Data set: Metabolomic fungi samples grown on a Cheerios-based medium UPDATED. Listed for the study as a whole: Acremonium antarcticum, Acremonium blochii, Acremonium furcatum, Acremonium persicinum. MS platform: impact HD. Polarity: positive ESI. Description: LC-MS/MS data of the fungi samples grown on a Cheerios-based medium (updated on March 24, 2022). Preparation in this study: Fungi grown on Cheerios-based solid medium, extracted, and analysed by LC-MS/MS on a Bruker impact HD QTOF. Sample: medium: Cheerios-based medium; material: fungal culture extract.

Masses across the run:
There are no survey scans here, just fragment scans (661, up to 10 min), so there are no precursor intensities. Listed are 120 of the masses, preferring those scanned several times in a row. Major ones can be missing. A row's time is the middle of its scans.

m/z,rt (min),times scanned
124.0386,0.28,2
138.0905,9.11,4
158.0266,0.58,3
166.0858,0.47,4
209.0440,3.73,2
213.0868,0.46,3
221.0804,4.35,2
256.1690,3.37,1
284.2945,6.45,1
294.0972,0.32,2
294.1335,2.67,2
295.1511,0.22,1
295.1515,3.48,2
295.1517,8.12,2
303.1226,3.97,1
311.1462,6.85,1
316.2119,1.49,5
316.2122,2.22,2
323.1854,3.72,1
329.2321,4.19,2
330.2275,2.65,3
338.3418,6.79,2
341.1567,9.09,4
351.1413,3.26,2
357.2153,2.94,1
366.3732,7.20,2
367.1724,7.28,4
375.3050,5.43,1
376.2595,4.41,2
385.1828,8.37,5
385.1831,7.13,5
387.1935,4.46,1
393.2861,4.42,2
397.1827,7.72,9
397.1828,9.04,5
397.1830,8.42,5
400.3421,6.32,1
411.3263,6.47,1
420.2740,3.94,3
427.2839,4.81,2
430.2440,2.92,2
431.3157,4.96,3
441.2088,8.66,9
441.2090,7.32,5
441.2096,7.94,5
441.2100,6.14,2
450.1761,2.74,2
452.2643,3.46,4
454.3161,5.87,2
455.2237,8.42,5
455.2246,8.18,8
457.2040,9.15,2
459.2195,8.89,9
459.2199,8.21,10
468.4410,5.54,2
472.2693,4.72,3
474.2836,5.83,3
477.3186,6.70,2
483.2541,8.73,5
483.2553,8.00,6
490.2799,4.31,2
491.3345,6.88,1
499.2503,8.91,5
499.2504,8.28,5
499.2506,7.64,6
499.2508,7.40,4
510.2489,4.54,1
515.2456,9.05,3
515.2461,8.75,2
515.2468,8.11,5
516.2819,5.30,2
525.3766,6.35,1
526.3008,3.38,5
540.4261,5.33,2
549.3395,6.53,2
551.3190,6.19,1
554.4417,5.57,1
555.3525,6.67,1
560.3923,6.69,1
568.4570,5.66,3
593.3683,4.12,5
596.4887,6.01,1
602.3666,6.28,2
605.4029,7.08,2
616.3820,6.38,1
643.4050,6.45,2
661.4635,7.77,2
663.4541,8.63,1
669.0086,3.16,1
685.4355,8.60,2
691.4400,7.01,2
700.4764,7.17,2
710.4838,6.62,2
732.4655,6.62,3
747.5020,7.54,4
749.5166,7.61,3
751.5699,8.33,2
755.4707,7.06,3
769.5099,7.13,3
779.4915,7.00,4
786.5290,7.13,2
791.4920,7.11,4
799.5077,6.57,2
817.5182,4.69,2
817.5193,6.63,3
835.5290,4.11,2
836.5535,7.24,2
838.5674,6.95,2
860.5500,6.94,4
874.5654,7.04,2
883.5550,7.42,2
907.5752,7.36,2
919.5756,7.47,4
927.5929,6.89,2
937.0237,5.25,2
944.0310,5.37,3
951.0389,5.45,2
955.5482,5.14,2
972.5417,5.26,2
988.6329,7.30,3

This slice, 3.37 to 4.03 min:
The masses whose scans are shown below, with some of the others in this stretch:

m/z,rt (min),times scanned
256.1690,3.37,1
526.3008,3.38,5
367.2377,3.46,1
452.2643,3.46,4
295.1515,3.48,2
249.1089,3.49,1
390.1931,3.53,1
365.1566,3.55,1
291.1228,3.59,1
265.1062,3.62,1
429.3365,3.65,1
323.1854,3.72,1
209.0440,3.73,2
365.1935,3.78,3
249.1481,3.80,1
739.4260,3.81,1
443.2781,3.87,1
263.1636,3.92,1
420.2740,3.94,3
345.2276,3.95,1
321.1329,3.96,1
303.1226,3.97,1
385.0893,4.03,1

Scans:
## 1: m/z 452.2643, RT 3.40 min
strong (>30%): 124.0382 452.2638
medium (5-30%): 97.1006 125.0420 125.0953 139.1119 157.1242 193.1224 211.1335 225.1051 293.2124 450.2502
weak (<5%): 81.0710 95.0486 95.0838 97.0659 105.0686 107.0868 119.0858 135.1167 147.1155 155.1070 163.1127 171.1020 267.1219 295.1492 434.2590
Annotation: Small ions: 139.1119 C9H15O+, 97.1006 C7H13+. No confident formula. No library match.

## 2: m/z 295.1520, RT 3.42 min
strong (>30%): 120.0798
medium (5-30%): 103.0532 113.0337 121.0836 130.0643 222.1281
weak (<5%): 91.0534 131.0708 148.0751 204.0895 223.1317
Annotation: Small ions: 130.0643 C9H8N+, 120.0798 C8H10N+, 103.0532 C8H7+. Possible markers: 130.0643 (indole methylene), 120.0798 (phenylalanine immonium). No confident formula. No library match.

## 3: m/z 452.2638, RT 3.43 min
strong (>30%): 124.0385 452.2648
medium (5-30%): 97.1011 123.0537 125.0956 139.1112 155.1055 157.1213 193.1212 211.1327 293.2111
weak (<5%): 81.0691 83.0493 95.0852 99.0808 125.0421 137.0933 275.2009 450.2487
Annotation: Small ions: 139.1112 C9H15O+, 125.0956 C8H13O+, 97.1011 C7H13+. No confident formula. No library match.

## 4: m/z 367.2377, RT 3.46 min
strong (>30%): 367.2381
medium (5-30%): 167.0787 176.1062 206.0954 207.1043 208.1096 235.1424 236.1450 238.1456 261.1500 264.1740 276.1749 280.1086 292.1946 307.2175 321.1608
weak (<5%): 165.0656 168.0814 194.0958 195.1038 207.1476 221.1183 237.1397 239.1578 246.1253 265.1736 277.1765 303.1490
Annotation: Likely Fumigaclavine C, C=CC(C)(C)c1[nH]c2cccc3c2c1CC1C3C(OC(C)=O)C(C)CN1C (C23H30N2O2, [M+H]+).

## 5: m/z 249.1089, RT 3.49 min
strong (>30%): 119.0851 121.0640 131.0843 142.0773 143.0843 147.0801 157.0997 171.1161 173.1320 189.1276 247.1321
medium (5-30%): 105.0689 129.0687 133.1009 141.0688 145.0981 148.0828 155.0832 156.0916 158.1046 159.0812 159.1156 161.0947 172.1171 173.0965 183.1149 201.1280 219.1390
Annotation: Ion formula probably C12H18NaO4+. Another ion of the same compound would help confirm this.
Peak formulas, by exact mass:
161.0947 C11H13O+
157.0997 C12H13+
147.0801 C10H11O+
143.0843 C11H11+
142.0773 C11H10+•
141.0688 C11H9+
133.1009 C10H13+ (C2H5NaO4 lost)
131.0843 C10H11+
129.0687 C10H9+
121.0640 C8H9O+ (C4H9NaO3 lost)
119.0851 C9H11+ (C3H7NaO4 lost)
105.0689 C8H9+ (C4H9NaO4 lost)

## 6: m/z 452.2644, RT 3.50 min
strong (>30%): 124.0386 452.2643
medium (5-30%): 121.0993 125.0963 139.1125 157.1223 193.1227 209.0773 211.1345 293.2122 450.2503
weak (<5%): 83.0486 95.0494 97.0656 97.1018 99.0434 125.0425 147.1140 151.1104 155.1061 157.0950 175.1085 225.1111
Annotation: Small ions: 157.1223 C9H17O2+, 125.0963 C8H13O+. No confident formula. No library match.

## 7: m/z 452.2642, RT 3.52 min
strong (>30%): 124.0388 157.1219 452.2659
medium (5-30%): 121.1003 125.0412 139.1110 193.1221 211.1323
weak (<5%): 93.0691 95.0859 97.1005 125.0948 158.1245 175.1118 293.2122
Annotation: Formula candidates: C24H38NO7+ 0.77. Assuming C24H38NO7+: fragment formulas: 211.1323 C12H19O3+, 193.1221 C12H17O2+, 175.1118 C12H15O+, 157.1219 C9H17O2+, 139.1110 C9H15O+, 121.1003 C9H13+, 97.1005 C7H13+. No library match.

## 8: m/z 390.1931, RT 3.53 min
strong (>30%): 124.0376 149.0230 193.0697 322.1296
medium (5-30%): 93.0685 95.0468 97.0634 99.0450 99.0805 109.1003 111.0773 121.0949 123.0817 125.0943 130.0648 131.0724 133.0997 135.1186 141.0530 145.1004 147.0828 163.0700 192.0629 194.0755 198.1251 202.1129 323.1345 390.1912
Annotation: Ion formula probably C22H24N5O2+.

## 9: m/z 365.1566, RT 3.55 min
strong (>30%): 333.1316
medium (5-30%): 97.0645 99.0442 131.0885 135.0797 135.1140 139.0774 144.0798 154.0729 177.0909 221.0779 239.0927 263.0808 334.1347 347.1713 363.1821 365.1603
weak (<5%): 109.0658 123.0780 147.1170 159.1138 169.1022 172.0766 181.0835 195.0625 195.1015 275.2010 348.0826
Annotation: Small ions: 144.0798 C10H10N+, 99.0442 C5H7O2+, 97.0645 C6H9O+. No confident formula. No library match.

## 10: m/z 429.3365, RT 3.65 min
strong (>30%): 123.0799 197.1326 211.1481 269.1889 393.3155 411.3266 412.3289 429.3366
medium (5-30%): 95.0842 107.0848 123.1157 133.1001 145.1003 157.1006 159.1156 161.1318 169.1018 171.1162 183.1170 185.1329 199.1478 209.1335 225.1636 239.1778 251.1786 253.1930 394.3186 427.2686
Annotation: The ion is C28H45O3+.
Peak formulas, by exact mass:
429.3366 C28H45O3+ (precursor)
269.1889 C19H25O+ (C9H20O2 lost)
253.1930 C19H25+ (C9H20O3 lost)
239.1778 C18H23+ (C10H22O3 lost)
225.1636 C17H21+
211.1481 C16H19+
199.1478 C15H19+
197.1326 C15H17+
171.1162 C13H15+
161.1318 C12H17+
159.1156 C12H15+
157.1006 C12H13+
145.1003 C11H13+
133.1001 C10H13+
123.1157 C9H15+
107.0848 C8H11+
95.0842 C7H11+

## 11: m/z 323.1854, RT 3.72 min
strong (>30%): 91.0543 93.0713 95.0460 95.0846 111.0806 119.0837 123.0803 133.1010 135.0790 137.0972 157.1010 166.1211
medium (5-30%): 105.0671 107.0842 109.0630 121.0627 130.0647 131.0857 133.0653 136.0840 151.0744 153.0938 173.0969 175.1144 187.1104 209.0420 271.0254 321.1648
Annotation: Ion formula probably C18H27O5+.

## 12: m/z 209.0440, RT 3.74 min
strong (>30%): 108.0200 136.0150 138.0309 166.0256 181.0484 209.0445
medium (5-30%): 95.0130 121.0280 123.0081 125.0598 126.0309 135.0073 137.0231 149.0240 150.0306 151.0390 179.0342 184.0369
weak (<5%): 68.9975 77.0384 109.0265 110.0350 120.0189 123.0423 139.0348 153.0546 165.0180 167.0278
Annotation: The ion is C10H9O5+.
Peak formulas, by exact mass:
209.0445 C10H9O5+ (precursor)
181.0484 C9H9O4+ (CO lost)
166.0256 C8H6O4+•
165.0180 C8H5O4+ (C2H4O lost)
151.0390 C8H7O3+ (C2H2O2 lost)
150.0306 C8H6O3+•
138.0309 C7H6O3+•
137.0231 C7H5O3+ (C3H4O2 lost)
136.0150 C7H4O3+•
125.0598 C7H9O2+ (C3O3 lost)
121.0280 C7H5O2+ (C3H4O3 lost)
108.0200 C6H4O2+•
95.0130 C5H3O2+ (C5H6O3 lost)
68.9975 C3HO2+ (C7H8O3 lost)

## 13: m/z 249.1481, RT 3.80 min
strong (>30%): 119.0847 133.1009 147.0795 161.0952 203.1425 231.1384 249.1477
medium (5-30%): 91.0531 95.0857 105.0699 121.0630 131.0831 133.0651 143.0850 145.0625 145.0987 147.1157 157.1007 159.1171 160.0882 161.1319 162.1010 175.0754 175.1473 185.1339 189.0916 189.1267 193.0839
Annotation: Likely formula C15H20O3 ([M+H]+, ion C15H21O3+).
Peak formulas, by exact mass:
249.1477 C15H21O3+ (precursor)
203.1425 C14H19O+ (CH2O2 lost)
189.1267 C13H17O+ (C2H4O2 lost)
175.1473 C13H19+ (C2H2O3 lost)
175.0754 C11H11O2+ (C4H10O lost)
161.1319 C12H17+ (C3H4O3 lost)
161.0952 C11H13O+ (C4H8O2 lost)
160.0882 C11H12O+•
159.1171 C12H15+ (C3H6O3 lost)
157.1007 C12H13+ (C3H8O3 lost)
147.1157 C11H15+ (C4H6O3 lost)
147.0795 C10H11O+ (C5H10O2 lost)
143.0850 C11H11+ (C4H10O3 lost)
133.1009 C10H13+ (C5H8O3 lost)
133.0651 C9H9O+ (C6H12O2 lost)
119.0847 C9H11+ (C6H10O3 lost)
105.0699 C8H9+ (C7H12O3 lost)
95.0857 C7H11+ (C8H10O3 lost)
91.0531 C7H7+ (C8H14O3 lost)

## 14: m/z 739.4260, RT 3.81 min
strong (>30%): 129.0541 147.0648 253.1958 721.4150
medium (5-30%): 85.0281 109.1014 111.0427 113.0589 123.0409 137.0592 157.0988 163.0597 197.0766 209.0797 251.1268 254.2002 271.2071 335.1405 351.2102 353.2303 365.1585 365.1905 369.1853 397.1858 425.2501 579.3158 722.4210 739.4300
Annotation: The ion is C39H63O13+. Likely class: Steroids and steroid derivatives.
Possible structures for C39H62O13 [M+H]+ (probability):
CC1OC(OC2C(OC3CCC4(C)C(=CCC5C4CCC4(C)C5CC5OC6(CCC(CO)CO6)C(C)C54)C3)OC(CO)C(O)C2O)C(O)C(O)C1O: 6%
CC1OC(OC2C(OC3CCC4(C)C(=CCC5C4CCC4(C)C5CC5OC6(CCC(C)(CO)O6)C(C)C54)C3)OC(CO)C(O)C2O)C(O)C(O)C1O: 5%
other: 89%
Peak formulas, by exact mass:
739.4300 C39H63O13+ (precursor)
721.4150 C39H61O12+ (H2O lost)
579.3158 C31H47O10+ (C8H16O3 lost)
425.2501 C23H37O7+
397.1858 C20H29O8+
365.1585 C19H25O7+
353.2303 C20H33O5+
351.2102 C27H27+
335.1405 C25H19O+
251.1268 C14H19O4+
209.0797 C11H13O4+
163.0597 C6H11O5+
147.0648 C6H11O4+
137.0592 C8H9O2+
129.0541 C6H9O3+
113.0589 C6H9O2+
111.0427 C6H7O2+
109.1014 C8H13+
85.0281 C4H5O2+

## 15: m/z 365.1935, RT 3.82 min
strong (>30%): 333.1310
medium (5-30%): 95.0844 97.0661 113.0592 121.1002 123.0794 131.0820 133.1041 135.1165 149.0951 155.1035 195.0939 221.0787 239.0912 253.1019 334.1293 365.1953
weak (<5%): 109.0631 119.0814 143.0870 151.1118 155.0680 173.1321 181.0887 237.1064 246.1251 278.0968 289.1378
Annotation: Ion formula probably C18H30NaO6+. This scan alone may not settle the call.

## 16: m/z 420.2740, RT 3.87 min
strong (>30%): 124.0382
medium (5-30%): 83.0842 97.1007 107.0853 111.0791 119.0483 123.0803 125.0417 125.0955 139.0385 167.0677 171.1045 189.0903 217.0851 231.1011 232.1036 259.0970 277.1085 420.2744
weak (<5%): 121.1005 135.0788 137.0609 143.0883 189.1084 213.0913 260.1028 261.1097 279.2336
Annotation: The ion is C24H38NO5+.
Peak formulas, by exact mass:
420.2744 C24H38NO5+ (precursor)
261.1097 C15H17O4+ (C9H21NO lost)
231.1011 C14H15O3+ (C10H23NO2 lost)
217.0851 C13H13O3+
189.0903 C12H13O2+
139.0385 C7H7O3+
125.0955 C8H13O+
124.0382 C6H6NO2+
121.1005 C9H13+
119.0483 C8H7O+
111.0791 C7H11O+
107.0853 C8H11+
97.1007 C7H13+
83.0842 C6H11+

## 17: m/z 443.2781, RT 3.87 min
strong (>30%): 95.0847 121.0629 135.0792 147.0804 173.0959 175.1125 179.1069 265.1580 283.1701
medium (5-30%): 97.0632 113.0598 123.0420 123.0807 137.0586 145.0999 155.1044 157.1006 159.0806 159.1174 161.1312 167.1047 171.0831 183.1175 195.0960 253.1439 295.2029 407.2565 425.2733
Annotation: Ion formula probably C27H39O5+.

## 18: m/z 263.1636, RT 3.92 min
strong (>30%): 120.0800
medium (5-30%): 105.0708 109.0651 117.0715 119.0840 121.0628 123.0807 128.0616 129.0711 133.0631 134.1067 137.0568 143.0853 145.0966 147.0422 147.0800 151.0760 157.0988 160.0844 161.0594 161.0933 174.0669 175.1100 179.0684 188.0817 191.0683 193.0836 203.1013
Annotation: Small ions: 143.0853 C11H11+. No confident formula. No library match.

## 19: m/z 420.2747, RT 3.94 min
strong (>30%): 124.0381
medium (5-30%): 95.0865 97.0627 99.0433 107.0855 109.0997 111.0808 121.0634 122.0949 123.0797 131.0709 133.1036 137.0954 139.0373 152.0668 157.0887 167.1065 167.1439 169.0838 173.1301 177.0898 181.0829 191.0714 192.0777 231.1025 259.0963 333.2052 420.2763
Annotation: Ion formula probably C24H38NO5+.
Possible structures for C24H34O5 [M+NH4]+ (probability):
Clascoterone, CCC(=O)OC1(C(=O)CO)CCC2C3CCC4=CC(=O)CCC4(C)C3CCC21C: 26%
CC(=O)OCC(=O)C1(O)CCC2C3CC(C)C4=CC(=O)CCC4(C)C3CCC21C: 6%
CC(=O)OC1(OC(C)=O)CCC2C3CC(C)C4=CC(=O)CCC4(C)C3CCC21C: 4%
other: 64%
Peak formulas, by exact mass:
420.2763 C24H38NO5+ (precursor)
333.2052 C20H29O4+ (C4H9NO lost)
231.1025 C17H13N+•
177.0898 C11H13O2+
167.1065 C10H15O2+
137.0954 C9H13O+
124.0381 C6H6NO2+
122.0949 C8H12N+
121.0634 C8H9O+
111.0808 C7H11O+
109.0997 C8H13+
107.0855 C8H11+
99.0433 C5H7O2+

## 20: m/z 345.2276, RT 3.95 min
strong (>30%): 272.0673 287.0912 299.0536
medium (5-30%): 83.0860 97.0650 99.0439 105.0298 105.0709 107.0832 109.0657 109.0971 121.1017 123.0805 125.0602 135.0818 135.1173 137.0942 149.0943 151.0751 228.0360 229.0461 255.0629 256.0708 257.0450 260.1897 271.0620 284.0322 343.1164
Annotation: Ion formula probably C18H33O6+. Another ion of the same compound would help confirm this. Much of the strong signal is not assigned to this ion.

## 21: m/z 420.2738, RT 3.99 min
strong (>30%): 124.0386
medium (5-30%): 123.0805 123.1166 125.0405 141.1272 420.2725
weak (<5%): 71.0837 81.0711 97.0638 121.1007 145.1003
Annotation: Ion formula probably C24H38NO5+.
Peak formulas, by exact mass:
420.2725 C24H38NO5+ (precursor)
141.1272 C9H17O+
124.0386 C6H6NO2+
123.1166 C9H15+
121.1007 C9H13+
97.0638 C6H9O+

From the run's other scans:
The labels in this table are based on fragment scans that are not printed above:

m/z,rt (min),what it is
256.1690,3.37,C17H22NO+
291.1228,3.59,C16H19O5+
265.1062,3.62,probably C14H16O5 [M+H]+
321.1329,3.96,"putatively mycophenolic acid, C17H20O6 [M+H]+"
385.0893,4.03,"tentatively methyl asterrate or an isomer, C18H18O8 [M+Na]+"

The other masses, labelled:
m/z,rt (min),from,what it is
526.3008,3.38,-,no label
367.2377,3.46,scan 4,"likely Fumigaclavine C, C23H30N2O2 [M+H]+"
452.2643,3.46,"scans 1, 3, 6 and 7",no label
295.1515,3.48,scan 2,no label
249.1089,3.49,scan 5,tentatively C12H18NaO4+
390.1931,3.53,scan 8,tentatively C22H24N5O2+
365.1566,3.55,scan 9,no label
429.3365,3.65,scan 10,C28H45O3+
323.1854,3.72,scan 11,tentatively C18H27O5+
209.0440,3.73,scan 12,C10H9O5+
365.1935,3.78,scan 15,tentatively C18H30NaO6+
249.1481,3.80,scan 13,probably C15H20O3 [M+H]+
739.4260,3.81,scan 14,C39H63O13+
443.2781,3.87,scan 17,tentatively C27H39O5+
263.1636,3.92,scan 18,no label
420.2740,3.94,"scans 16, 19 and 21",C24H38NO5+
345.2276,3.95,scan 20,tentatively C18H33O6+ (the spectrum may be mixed)
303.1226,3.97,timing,probably [M+H-H2O]+ of the molecule that gives 321.1329 (putatively mycophenolic acid)

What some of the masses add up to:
- At 3.96 min, 2 masses probably come from one molecule, putatively mycophenolic acid (C17H20O6): 321.1329 [M+H]+ and 303.1226 [M+H-H2O]+.